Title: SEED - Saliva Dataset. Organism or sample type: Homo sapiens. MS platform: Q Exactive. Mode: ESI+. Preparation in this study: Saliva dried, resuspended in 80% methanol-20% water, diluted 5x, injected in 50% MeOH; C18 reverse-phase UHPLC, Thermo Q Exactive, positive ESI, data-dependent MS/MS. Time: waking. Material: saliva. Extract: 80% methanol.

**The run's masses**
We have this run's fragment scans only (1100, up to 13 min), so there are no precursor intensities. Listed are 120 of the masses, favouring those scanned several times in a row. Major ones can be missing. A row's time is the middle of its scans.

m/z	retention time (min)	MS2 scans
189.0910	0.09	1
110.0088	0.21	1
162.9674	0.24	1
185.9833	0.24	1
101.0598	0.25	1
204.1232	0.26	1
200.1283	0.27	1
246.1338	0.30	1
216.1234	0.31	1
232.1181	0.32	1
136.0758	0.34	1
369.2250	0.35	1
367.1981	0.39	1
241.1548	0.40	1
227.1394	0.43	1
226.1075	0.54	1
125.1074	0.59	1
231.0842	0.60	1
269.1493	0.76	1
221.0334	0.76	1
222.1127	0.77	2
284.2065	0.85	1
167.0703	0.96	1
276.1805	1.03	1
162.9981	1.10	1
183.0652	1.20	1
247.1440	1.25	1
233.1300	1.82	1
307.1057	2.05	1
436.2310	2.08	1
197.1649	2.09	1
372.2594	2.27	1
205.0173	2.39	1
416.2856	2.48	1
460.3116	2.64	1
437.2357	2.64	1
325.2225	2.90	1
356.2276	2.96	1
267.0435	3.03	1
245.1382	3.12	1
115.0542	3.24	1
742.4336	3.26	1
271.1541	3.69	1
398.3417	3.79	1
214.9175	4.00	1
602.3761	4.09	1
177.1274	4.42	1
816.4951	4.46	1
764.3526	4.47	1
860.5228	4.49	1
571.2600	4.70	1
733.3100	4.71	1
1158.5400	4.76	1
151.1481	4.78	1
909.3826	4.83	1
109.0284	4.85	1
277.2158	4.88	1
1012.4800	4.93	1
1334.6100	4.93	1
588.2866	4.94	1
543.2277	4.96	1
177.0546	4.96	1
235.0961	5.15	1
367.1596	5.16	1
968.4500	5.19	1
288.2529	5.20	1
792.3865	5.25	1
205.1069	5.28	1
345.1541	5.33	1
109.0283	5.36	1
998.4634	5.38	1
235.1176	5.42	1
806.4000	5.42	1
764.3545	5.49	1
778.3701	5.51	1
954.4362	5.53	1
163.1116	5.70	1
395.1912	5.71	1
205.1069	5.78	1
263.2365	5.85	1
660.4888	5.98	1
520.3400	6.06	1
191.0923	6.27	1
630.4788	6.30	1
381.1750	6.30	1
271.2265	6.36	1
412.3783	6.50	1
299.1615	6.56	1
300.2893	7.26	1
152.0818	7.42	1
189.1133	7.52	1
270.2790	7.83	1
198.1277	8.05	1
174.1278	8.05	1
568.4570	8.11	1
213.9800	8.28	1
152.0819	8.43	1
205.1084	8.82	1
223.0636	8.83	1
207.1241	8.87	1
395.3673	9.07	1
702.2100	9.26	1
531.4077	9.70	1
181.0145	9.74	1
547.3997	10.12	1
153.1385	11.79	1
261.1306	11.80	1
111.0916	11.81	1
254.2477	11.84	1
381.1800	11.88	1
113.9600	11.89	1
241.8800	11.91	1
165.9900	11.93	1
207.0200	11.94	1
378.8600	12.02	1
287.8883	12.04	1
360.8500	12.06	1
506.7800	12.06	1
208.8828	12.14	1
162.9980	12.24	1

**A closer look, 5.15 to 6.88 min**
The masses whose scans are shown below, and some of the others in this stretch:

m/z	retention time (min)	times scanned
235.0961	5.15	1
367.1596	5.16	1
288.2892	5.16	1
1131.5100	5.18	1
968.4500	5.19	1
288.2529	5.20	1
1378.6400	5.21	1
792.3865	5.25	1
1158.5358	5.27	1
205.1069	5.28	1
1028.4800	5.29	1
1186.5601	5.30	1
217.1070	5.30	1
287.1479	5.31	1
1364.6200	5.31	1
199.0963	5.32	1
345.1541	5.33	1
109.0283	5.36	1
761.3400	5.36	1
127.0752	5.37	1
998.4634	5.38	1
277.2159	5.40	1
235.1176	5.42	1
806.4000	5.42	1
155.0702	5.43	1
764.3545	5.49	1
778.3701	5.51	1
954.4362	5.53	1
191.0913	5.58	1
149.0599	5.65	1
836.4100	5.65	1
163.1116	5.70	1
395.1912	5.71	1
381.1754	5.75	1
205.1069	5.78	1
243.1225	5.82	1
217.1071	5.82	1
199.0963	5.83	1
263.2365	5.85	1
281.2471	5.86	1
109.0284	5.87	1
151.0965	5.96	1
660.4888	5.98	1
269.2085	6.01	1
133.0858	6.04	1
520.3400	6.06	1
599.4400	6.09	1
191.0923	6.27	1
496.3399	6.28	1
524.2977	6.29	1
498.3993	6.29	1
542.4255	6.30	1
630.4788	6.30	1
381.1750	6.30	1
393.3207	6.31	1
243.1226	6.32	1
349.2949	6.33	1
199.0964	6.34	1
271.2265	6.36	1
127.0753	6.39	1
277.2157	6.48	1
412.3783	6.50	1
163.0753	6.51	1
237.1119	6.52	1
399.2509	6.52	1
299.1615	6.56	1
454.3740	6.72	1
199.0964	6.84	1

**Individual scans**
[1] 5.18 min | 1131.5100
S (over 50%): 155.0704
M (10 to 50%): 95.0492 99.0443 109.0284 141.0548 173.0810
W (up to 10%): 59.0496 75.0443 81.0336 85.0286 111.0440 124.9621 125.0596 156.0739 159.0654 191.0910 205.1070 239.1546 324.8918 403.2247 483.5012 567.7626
Small ions: 155.0704 C8H11O3+, 141.0548 C7H9O3+, 111.0440 C6H7O2+, 109.0284 C6H5O2+, 99.0443 C5H7O2+, 95.0492 C6H7O+, 81.0336 C5H5O+.

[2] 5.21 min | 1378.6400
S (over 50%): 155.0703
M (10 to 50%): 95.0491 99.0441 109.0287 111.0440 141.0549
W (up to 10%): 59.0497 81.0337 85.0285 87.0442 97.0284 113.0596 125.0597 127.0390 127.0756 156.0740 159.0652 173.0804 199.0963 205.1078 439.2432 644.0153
Small ions: 155.0703 C8H11O3+, 141.0549 C7H9O3+, 125.0597 C7H9O2+, 111.0440 C6H7O2+, 109.0287 C6H5O2+, 99.0441 C5H7O2+, 95.0491 C6H7O+, 81.0337 C5H5O+.

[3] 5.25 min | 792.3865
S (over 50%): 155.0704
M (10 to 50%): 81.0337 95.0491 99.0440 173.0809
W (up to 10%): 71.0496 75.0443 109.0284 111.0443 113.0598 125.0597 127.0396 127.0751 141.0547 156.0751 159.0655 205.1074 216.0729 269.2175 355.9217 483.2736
Small ions: 155.0704 C8H11O3+, 141.0547 C7H9O3+, 125.0597 C7H9O2+, 111.0443 C6H7O2+, 109.0284 C6H5O2+, 99.0440 C5H7O2+, 95.0491 C6H7O+, 81.0337 C5H5O+.

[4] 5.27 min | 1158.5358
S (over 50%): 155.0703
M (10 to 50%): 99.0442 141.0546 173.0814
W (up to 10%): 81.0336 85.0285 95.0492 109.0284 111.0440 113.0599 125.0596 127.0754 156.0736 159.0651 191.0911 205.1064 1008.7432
Tentative composition C48H88NO30+. (p = 0.58).
Peaks: 81.0336 C5H5O+; 95.0492 C6H7O+; 99.0442 C5H7O2+; 109.0284 C6H5O2+; 141.0546 C7H9O3+; 155.0703 C8H11O3+; 159.0651 C7H11O4+; 173.0814 C8H13O4+

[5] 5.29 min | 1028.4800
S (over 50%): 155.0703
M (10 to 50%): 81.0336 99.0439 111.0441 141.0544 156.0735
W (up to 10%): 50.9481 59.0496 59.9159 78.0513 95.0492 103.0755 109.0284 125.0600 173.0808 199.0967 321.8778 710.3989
Small ions: 155.0703 C8H11O3+, 125.0600 C7H9O2+, 111.0441 C6H7O2+, 109.0284 C6H5O2+, 103.0755 C5H11O2+, 95.0492 C6H7O+, 81.0336 C5H5O+, 59.0496 C3H7O+.

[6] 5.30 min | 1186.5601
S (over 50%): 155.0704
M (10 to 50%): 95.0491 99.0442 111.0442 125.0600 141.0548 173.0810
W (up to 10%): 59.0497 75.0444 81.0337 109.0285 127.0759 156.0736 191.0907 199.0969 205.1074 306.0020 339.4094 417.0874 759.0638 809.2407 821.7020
Small ions: 155.0704 C8H11O3+, 141.0548 C7H9O3+, 125.0600 C7H9O2+, 111.0442 C6H7O2+, 109.0285 C6H5O2+, 99.0442 C5H7O2+, 95.0491 C6H7O+, 81.0337 C5H5O+.

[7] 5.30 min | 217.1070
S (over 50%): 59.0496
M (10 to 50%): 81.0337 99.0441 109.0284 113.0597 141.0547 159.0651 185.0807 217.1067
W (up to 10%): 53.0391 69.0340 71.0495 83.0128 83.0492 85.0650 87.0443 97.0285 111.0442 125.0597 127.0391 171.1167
Ion formula C10H17O5+; adduct and structure open. (p = 0.93).
Peaks: 53.0391 C4H5+; 59.0496 C3H7O+; 71.0495 C4H7O+; 81.0337 C5H5O+; 85.0650 C5H9O+; 97.0285 C5H5O2+; 99.0441 C5H7O2+; 109.0284 C6H5O2+; 111.0442 C6H7O2+; 113.0597 C6H9O2+; 127.0391 C6H7O3+ loss of C4H10O2; 141.0547 C7H9O3+ loss of C3H8O2; 159.0651 C7H11O4+ loss of C3H6O; 185.0807 C9H13O4+ loss of CH4O; 217.1067 C10H17O5+ (precursor)

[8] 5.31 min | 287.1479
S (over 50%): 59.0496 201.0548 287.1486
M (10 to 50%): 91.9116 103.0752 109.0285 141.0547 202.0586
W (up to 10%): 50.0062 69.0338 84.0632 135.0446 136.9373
Tentative composition C17H20NO3+. What was isolated is the M+1 isotope of that ion. (p = 0.68)

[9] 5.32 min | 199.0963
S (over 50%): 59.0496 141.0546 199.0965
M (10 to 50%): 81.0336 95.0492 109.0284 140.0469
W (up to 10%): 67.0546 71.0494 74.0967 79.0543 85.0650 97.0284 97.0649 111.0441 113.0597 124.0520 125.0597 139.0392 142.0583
Ion formula C10H15O4+; adduct and structure open. (p = 0.99).
Peaks: 59.0496 C3H7O+; 81.0336 C5H5O+; 95.0492 C6H7O+; 97.0649 C6H9O+; 109.0284 C6H5O2+ loss of C4H10O2; 113.0597 C6H9O2+ loss of C4H6O2; 125.0597 C7H9O2+ loss of C3H6O2; 139.0392 C7H7O3+ loss of C3H8O; 140.0469 C7H8O3+•; 141.0546 C7H9O3+ loss of C3H6O; 199.0965 C10H15O4+ (precursor)

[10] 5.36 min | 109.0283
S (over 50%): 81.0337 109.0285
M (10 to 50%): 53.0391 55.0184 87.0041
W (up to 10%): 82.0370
Ion formula C6H5O2+; adduct and structure open. May be an in-source fragment. (p = 1.00).
Peaks: 53.0391 C4H5+ loss of C2O2; 55.0184 C3H3O+ loss of C3H2O; 81.0337 C5H5O+ loss of CO; 109.0285 C6H5O2+ (precursor)

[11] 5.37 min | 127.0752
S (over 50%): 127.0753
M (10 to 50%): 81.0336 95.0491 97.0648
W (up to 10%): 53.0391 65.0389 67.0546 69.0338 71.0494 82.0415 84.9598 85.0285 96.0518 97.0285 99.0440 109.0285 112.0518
Ion formula C7H11O2+; adduct and structure open. May be an in-source fragment. (p = 0.99).
Peaks: 65.0389 C5H5+ loss of C2H6O2; 67.0546 C5H7+ loss of C2H4O2; 71.0494 C4H7O+ loss of C3H4O; 81.0336 C5H5O+ loss of C2H6O; 95.0491 C6H7O+ loss of CH4O; 97.0648 C6H9O+ loss of CH2O; 127.0753 C7H11O2+ (precursor)

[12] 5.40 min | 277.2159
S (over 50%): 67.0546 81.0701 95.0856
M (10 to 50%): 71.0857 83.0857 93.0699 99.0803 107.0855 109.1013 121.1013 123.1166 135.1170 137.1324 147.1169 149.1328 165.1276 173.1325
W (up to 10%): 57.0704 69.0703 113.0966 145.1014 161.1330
Ion formula C18H29O2+; adduct and structure open. (p = 1.00). Likely class: Fatty Acyls.
Peaks: 57.0704 C4H9+; 67.0546 C5H7+; 69.0703 C5H9+; 71.0857 C5H11+; 81.0701 C6H9+; 83.0857 C6H11+; 93.0699 C7H9+; 95.0856 C7H11+; 99.0803 C6H11O+; 107.0855 C8H11+; 109.1013 C8H13+; 113.0966 C7H13O+; 121.1013 C9H13+; 123.1166 C9H15+; 135.1170 C10H15+; 137.1324 C10H17+; 145.1014 C11H13+; 147.1169 C11H15+; 149.1328 C11H17+; 161.1330 C12H17+; 165.1276 C11H17O+; 173.1325 C13H17+

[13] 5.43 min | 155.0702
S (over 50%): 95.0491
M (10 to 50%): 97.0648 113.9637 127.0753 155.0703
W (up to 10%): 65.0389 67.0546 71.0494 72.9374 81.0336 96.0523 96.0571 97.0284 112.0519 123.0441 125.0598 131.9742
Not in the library, but it fragments like 3,4-Dimethoxy-5-hydroxybenzaldehyde (COc1cc(C=O)cc(O)c1OC) offset by -27.9949 = -CO. Ion C8H11O3+, neutral C8H10O3. The link is tentative.
Peaks: 65.0389 C5H5+ loss of C3H6O3; 67.0546 C5H7+ loss of C3H4O3; 95.0491 C6H7O+ loss of C2H4O2; 97.0284 C5H5O2+ loss of C3H6O; 123.0441 C7H7O2+ loss of CH4O; 127.0753 C7H11O2+ loss of CO; 155.0703 C8H11O3+ (precursor)

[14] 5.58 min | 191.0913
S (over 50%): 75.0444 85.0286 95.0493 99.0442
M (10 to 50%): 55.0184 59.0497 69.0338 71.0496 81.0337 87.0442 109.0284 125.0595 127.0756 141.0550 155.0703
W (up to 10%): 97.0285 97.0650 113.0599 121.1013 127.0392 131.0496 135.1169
Ion formula C8H15O5+; adduct and structure open. (p = 1.00).
Peaks: 55.0184 C3H3O+; 59.0497 C3H7O+; 69.0338 C4H5O+; 71.0496 C4H7O+; 75.0444 C3H7O2+; 81.0337 C5H5O+; 85.0286 C4H5O2+; 87.0442 C4H7O2+; 95.0493 C6H7O+; 97.0285 C5H5O2+; 97.0650 C6H9O+ loss of C2H6O4; 99.0442 C5H7O2+ loss of C3H8O3; 109.0284 C6H5O2+; 113.0599 C6H9O2+ loss of C2H6O3; 125.0595 C7H9O2+; 127.0392 C6H7O3+; 127.0756 C7H11O2+ loss of CH2O2 + H2O; 141.0550 C7H9O3+; 155.0703 C8H11O3+ loss of 2 H2O
Candidates, with the chance of each: 2,3-dimethoxy-6,8-dioxabicyclo[3.2.1]octan-4-ol, COC1C2COC(O2)C(O)C1OC as [M+H]+, p=0.10; COCC1OC(O)C(OC)C(O)C1O as [M+H-H2O]+, p=0.09; not listed, p=0.81

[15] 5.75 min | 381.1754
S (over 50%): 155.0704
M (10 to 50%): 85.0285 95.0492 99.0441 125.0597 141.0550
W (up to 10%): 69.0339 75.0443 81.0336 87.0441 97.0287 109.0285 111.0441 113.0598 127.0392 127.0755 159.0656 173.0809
Ion formula C16H29O10+; adduct and structure open. (p = 0.98).
Peaks: 75.0443 C3H7O2+; 81.0336 C5H5O+; 85.0285 C4H5O2+; 87.0441 C4H7O2+; 95.0492 C6H7O+; 99.0441 C5H7O2+; 109.0285 C6H5O2+; 113.0598 C6H9O2+; 125.0597 C7H9O2+; 127.0392 C6H7O3+; 127.0755 C7H11O2+; 141.0550 C7H9O3+; 155.0704 C8H11O3+; 159.0656 C7H11O4+; 173.0809 C8H13O4+

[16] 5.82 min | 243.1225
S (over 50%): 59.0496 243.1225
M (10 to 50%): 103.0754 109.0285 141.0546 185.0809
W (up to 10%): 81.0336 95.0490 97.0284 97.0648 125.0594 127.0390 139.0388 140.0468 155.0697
Ion formula C12H19O5+; adduct and structure open. (p = 0.99).
Peaks: 59.0496 C3H7O+; 81.0336 C5H5O+; 97.0648 C6H9O+; 103.0754 C5H11O2+; 109.0285 C6H5O2+; 125.0594 C7H9O2+; 127.0390 C6H7O3+; 139.0388 C7H7O3+; 141.0546 C7H9O3+; 155.0697 C8H11O3+ loss of C4H8O2; 185.0809 C9H13O4+ loss of C3H6O; 243.1225 C12H19O5+ (precursor)

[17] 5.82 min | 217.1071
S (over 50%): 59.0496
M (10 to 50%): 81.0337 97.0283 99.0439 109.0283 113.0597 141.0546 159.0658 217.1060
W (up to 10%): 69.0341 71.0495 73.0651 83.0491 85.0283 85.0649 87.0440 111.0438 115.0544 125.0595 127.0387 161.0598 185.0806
Ion formula C10H17O5+; adduct and structure open. (p = 0.93).
Peaks: 59.0496 C3H7O+; 71.0495 C4H7O+; 81.0337 C5H5O+; 85.0649 C5H9O+; 97.0283 C5H5O2+; 99.0439 C5H7O2+; 109.0283 C6H5O2+; 111.0438 C6H7O2+; 113.0597 C6H9O2+; 127.0387 C6H7O3+ loss of C4H10O2; 141.0546 C7H9O3+ loss of C3H8O2; 159.0658 C7H11O4+ loss of C3H6O; 185.0806 C9H13O4+ loss of CH4O; 217.1060 C10H17O5+ (precursor)

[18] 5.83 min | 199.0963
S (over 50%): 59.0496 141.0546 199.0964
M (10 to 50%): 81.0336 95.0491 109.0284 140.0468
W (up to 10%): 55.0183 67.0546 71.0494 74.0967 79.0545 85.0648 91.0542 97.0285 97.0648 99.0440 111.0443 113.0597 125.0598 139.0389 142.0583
Ion formula C10H15O4+; adduct and structure open. (p = 0.99).
Peaks: 59.0496 C3H7O+; 81.0336 C5H5O+; 95.0491 C6H7O+; 97.0648 C6H9O+; 109.0284 C6H5O2+ loss of C4H10O2; 113.0597 C6H9O2+ loss of C4H6O2; 125.0598 C7H9O2+ loss of C3H6O2; 139.0389 C7H7O3+ loss of C3H8O; 140.0468 C7H8O3+•; 141.0546 C7H9O3+ loss of C3H6O; 199.0964 C10H15O4+ (precursor)

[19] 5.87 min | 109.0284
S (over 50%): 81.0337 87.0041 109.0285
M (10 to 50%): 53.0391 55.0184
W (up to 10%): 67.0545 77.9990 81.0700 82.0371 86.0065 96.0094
Ion formula C6H5O2+; adduct and structure open. (p = 1.00).
Peaks: 53.0391 C4H5+ loss of C2O2; 55.0184 C3H3O+ loss of C3H2O; 81.0337 C5H5O+ loss of CO; 109.0285 C6H5O2+ (precursor)
Candidates, with the chance of each: 1,4-benzoquinone, O=C1C=CC(=O)C=C1 as [M+H]+, p=0.27; 5-Hydroxymethyl-2-furancarboxaldehyde, O=Cc1ccc(CO)o1 as [M+H-H2O]+, p=0.10; 1,2-Benzoquinone, O=C1C=CC=CC1=O as [M+H]+, p=0.06; not listed, p=0.57

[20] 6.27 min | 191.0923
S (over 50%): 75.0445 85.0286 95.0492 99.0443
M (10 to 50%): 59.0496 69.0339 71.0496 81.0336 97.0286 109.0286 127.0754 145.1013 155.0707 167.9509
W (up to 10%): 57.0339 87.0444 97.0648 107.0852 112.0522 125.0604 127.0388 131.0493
Ion formula C8H15O5+; adduct and structure open. (p = 1.00).
Peaks: 57.0339 C3H5O+; 59.0496 C3H7O+; 69.0339 C4H5O+; 71.0496 C4H7O+; 75.0445 C3H7O2+; 81.0336 C5H5O+; 85.0286 C4H5O2+; 87.0444 C4H7O2+; 95.0492 C6H7O+; 97.0286 C5H5O2+; 97.0648 C6H9O+ loss of C2H6O4; 99.0443 C5H7O2+ loss of C3H8O3; 109.0286 C6H5O2+; 125.0604 C7H9O2+; 127.0388 C6H7O3+; 127.0754 C7H11O2+ loss of CH2O2 + H2O; 155.0707 C8H11O3+ loss of 2 H2O
Candidates, with the chance of each: 2,3-dimethoxy-6,8-dioxabicyclo[3.2.1]octan-4-ol, COC1C2COC(O2)C(O)C1OC as [M+H]+, p=0.10; COCC1OC(O)C(OC)C(O)C1O as [M+H-H2O]+, p=0.09; not listed, p=0.81

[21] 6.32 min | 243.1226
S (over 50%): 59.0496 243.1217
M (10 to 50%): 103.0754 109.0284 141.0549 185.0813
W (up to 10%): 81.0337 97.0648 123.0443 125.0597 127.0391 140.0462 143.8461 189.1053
Ion formula C12H19O5+; adduct and structure open. (p = 0.99).
Peaks: 59.0496 C3H7O+; 81.0337 C5H5O+; 97.0648 C6H9O+; 103.0754 C5H11O2+; 109.0284 C6H5O2+; 125.0597 C7H9O2+; 127.0391 C6H7O3+; 141.0549 C7H9O3+; 185.0813 C9H13O4+ loss of C3H6O; 243.1217 C12H19O5+ (precursor)

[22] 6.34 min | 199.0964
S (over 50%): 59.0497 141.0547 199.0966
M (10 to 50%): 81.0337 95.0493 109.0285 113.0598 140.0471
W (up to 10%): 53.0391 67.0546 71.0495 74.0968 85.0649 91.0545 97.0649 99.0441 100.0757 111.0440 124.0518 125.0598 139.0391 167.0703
Ion formula C10H15O4+; adduct and structure open. (p = 0.99).
Peaks: 59.0497 C3H7O+; 71.0495 C4H7O+; 81.0337 C5H5O+; 91.0545 C7H7+; 95.0493 C6H7O+; 97.0649 C6H9O+; 109.0285 C6H5O2+ loss of C4H10O2; 111.0440 C6H7O2+ loss of C4H8O2; 113.0598 C6H9O2+ loss of C4H6O2; 125.0598 C7H9O2+ loss of C3H6O2; 139.0391 C7H7O3+ loss of C3H8O; 140.0471 C7H8O3+•; 141.0547 C7H9O3+ loss of C3H6O; 167.0703 C9H11O3+ loss of CH4O; 199.0966 C10H15O4+ (precursor)

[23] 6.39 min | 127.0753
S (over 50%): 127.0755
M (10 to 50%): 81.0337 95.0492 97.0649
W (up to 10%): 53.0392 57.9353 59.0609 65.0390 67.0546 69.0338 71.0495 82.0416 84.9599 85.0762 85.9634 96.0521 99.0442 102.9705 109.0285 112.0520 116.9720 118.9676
C7H11O2+; most likely C7H10O2 as [M+H]+. No structure assigned. (p = 0.75).
Peaks: 53.0392 C4H5+ loss of C3H6O2; 65.0390 C5H5+ loss of C2H6O2; 67.0546 C5H7+ loss of C2H4O2; 69.0338 C4H5O+ loss of C3H6O; 71.0495 C4H7O+ loss of C3H4O; 81.0337 C5H5O+ loss of C2H6O; 95.0492 C6H7O+ loss of CH4O; 97.0649 C6H9O+ loss of CH2O; 127.0755 C7H11O2+ (precursor)

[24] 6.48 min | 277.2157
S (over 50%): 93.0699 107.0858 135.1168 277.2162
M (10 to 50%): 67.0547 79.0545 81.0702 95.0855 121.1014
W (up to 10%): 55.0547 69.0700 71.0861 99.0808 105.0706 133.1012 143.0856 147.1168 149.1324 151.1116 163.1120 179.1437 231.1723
Ion formula C18H29O2+; adduct and structure open. (p = 1.00). Likely class: Fatty Acyls.
Peaks: 55.0547 C4H7+; 67.0547 C5H7+; 69.0700 C5H9+; 71.0861 C5H11+; 79.0545 C6H7+; 81.0702 C6H9+; 93.0699 C7H9+; 95.0855 C7H11+; 99.0808 C6H11O+; 105.0706 C8H9+; 107.0858 C8H11+; 121.1014 C9H13+; 133.1012 C10H13+; 135.1168 C10H15+; 143.0856 C11H11+; 147.1168 C11H15+; 149.1324 C11H17+; 151.1116 C10H15O+; 163.1120 C11H15O+; 179.1437 C12H19O+ loss of C6H10O; 277.2162 C18H29O2+ (precursor)

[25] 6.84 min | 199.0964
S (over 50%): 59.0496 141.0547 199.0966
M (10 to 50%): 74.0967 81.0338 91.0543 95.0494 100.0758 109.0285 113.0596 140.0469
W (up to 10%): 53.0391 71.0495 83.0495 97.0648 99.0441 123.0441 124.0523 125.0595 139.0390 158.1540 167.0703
Ion formula C10H15O4+; adduct and structure open. (p = 0.99).
Peaks: 59.0496 C3H7O+; 81.0338 C5H5O+; 91.0543 C7H7+; 95.0494 C6H7O+; 97.0648 C6H9O+; 109.0285 C6H5O2+ loss of C4H10O2; 113.0596 C6H9O2+ loss of C4H6O2; 125.0595 C7H9O2+ loss of C3H6O2; 139.0390 C7H7O3+ loss of C3H8O; 140.0469 C7H8O3+•; 141.0547 C7H9O3+ loss of C3H6O; 199.0966 C10H15O4+ (precursor)

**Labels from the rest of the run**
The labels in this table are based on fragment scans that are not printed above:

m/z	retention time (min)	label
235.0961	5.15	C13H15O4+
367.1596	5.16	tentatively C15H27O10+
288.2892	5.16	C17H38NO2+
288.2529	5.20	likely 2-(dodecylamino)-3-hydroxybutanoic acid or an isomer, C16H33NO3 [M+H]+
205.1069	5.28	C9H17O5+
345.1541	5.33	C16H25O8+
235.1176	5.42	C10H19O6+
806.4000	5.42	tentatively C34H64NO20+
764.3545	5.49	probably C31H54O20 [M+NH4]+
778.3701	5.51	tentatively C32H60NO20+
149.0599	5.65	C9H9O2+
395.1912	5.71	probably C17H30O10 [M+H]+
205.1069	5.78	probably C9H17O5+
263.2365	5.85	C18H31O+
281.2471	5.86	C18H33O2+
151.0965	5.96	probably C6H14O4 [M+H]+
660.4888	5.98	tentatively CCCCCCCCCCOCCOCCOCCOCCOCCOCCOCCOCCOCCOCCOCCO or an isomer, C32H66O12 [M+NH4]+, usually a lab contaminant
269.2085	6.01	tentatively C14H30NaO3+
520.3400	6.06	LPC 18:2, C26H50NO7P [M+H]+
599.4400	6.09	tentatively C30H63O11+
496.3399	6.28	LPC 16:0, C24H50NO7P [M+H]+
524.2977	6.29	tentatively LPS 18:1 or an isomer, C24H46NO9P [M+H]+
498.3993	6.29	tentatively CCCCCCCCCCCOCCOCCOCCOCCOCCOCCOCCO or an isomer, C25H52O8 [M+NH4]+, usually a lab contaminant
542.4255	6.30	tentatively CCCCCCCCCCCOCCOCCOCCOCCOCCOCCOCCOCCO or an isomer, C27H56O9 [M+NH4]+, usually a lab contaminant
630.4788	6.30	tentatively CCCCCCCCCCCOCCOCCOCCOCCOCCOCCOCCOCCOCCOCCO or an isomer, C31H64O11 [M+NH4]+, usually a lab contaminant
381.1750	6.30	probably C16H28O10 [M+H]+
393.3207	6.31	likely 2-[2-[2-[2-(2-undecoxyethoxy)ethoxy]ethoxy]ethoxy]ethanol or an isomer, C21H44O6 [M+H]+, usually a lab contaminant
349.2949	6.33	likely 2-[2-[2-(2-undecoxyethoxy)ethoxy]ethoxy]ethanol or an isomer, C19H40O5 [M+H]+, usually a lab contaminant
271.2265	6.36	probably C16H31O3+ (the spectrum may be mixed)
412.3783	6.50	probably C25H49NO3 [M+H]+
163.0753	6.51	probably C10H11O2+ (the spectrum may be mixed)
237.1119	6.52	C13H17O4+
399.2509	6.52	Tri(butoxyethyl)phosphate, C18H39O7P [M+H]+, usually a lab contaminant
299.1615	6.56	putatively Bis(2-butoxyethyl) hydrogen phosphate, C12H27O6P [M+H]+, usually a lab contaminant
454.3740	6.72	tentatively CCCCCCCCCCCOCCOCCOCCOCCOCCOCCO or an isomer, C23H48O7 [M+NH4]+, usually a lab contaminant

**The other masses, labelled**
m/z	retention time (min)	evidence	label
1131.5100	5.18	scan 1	no label
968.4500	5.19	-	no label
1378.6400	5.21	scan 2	no label
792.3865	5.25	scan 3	no label
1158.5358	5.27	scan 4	tentatively C48H88NO30+
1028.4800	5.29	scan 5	no label
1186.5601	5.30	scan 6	no label
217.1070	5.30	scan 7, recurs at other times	C10H17O5+ (perhaps background, or a peak's tail)
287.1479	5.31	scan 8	perhaps an isotope peak of C17H20NO3+
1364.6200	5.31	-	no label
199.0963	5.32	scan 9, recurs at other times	C10H15O4+ (perhaps background, or a peak's tail)
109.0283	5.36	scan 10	C6H5O2+
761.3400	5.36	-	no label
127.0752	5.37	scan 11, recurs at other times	C7H11O2+ (perhaps background, or a peak's tail)
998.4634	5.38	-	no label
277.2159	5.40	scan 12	C18H29O2+
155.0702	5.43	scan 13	C8H11O3+
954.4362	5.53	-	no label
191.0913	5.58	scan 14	C8H15O5+
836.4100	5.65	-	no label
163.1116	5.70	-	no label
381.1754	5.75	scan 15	C16H29O10+
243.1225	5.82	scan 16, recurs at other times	C12H19O5+ (perhaps background, or a peak's tail)
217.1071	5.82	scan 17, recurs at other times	C10H17O5+ (perhaps background, or a peak's tail)
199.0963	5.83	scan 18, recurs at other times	C10H15O4+ (perhaps background, or a peak's tail)
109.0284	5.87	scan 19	C6H5O2+
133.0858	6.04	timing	probably [M+H-H2O]+ of the molecule that gives 151.0965 (C6H14O4)
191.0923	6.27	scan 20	C8H15O5+
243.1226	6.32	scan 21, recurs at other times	C12H19O5+ (perhaps background, or a peak's tail)
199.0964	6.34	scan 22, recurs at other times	C10H15O4+ (perhaps background, or a peak's tail)
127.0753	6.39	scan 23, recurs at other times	probably C7H10O2 [M+H]+ (perhaps background, or a peak's tail)
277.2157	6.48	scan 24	C18H29O2+
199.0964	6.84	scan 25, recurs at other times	C10H15O4+ (perhaps background, or a peak's tail)

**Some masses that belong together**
- At 5.96 min, 2 masses probably come from one molecule, C6H14O4: 151.0965 [M+H]+ and 133.0858 [M+H-H2O]+.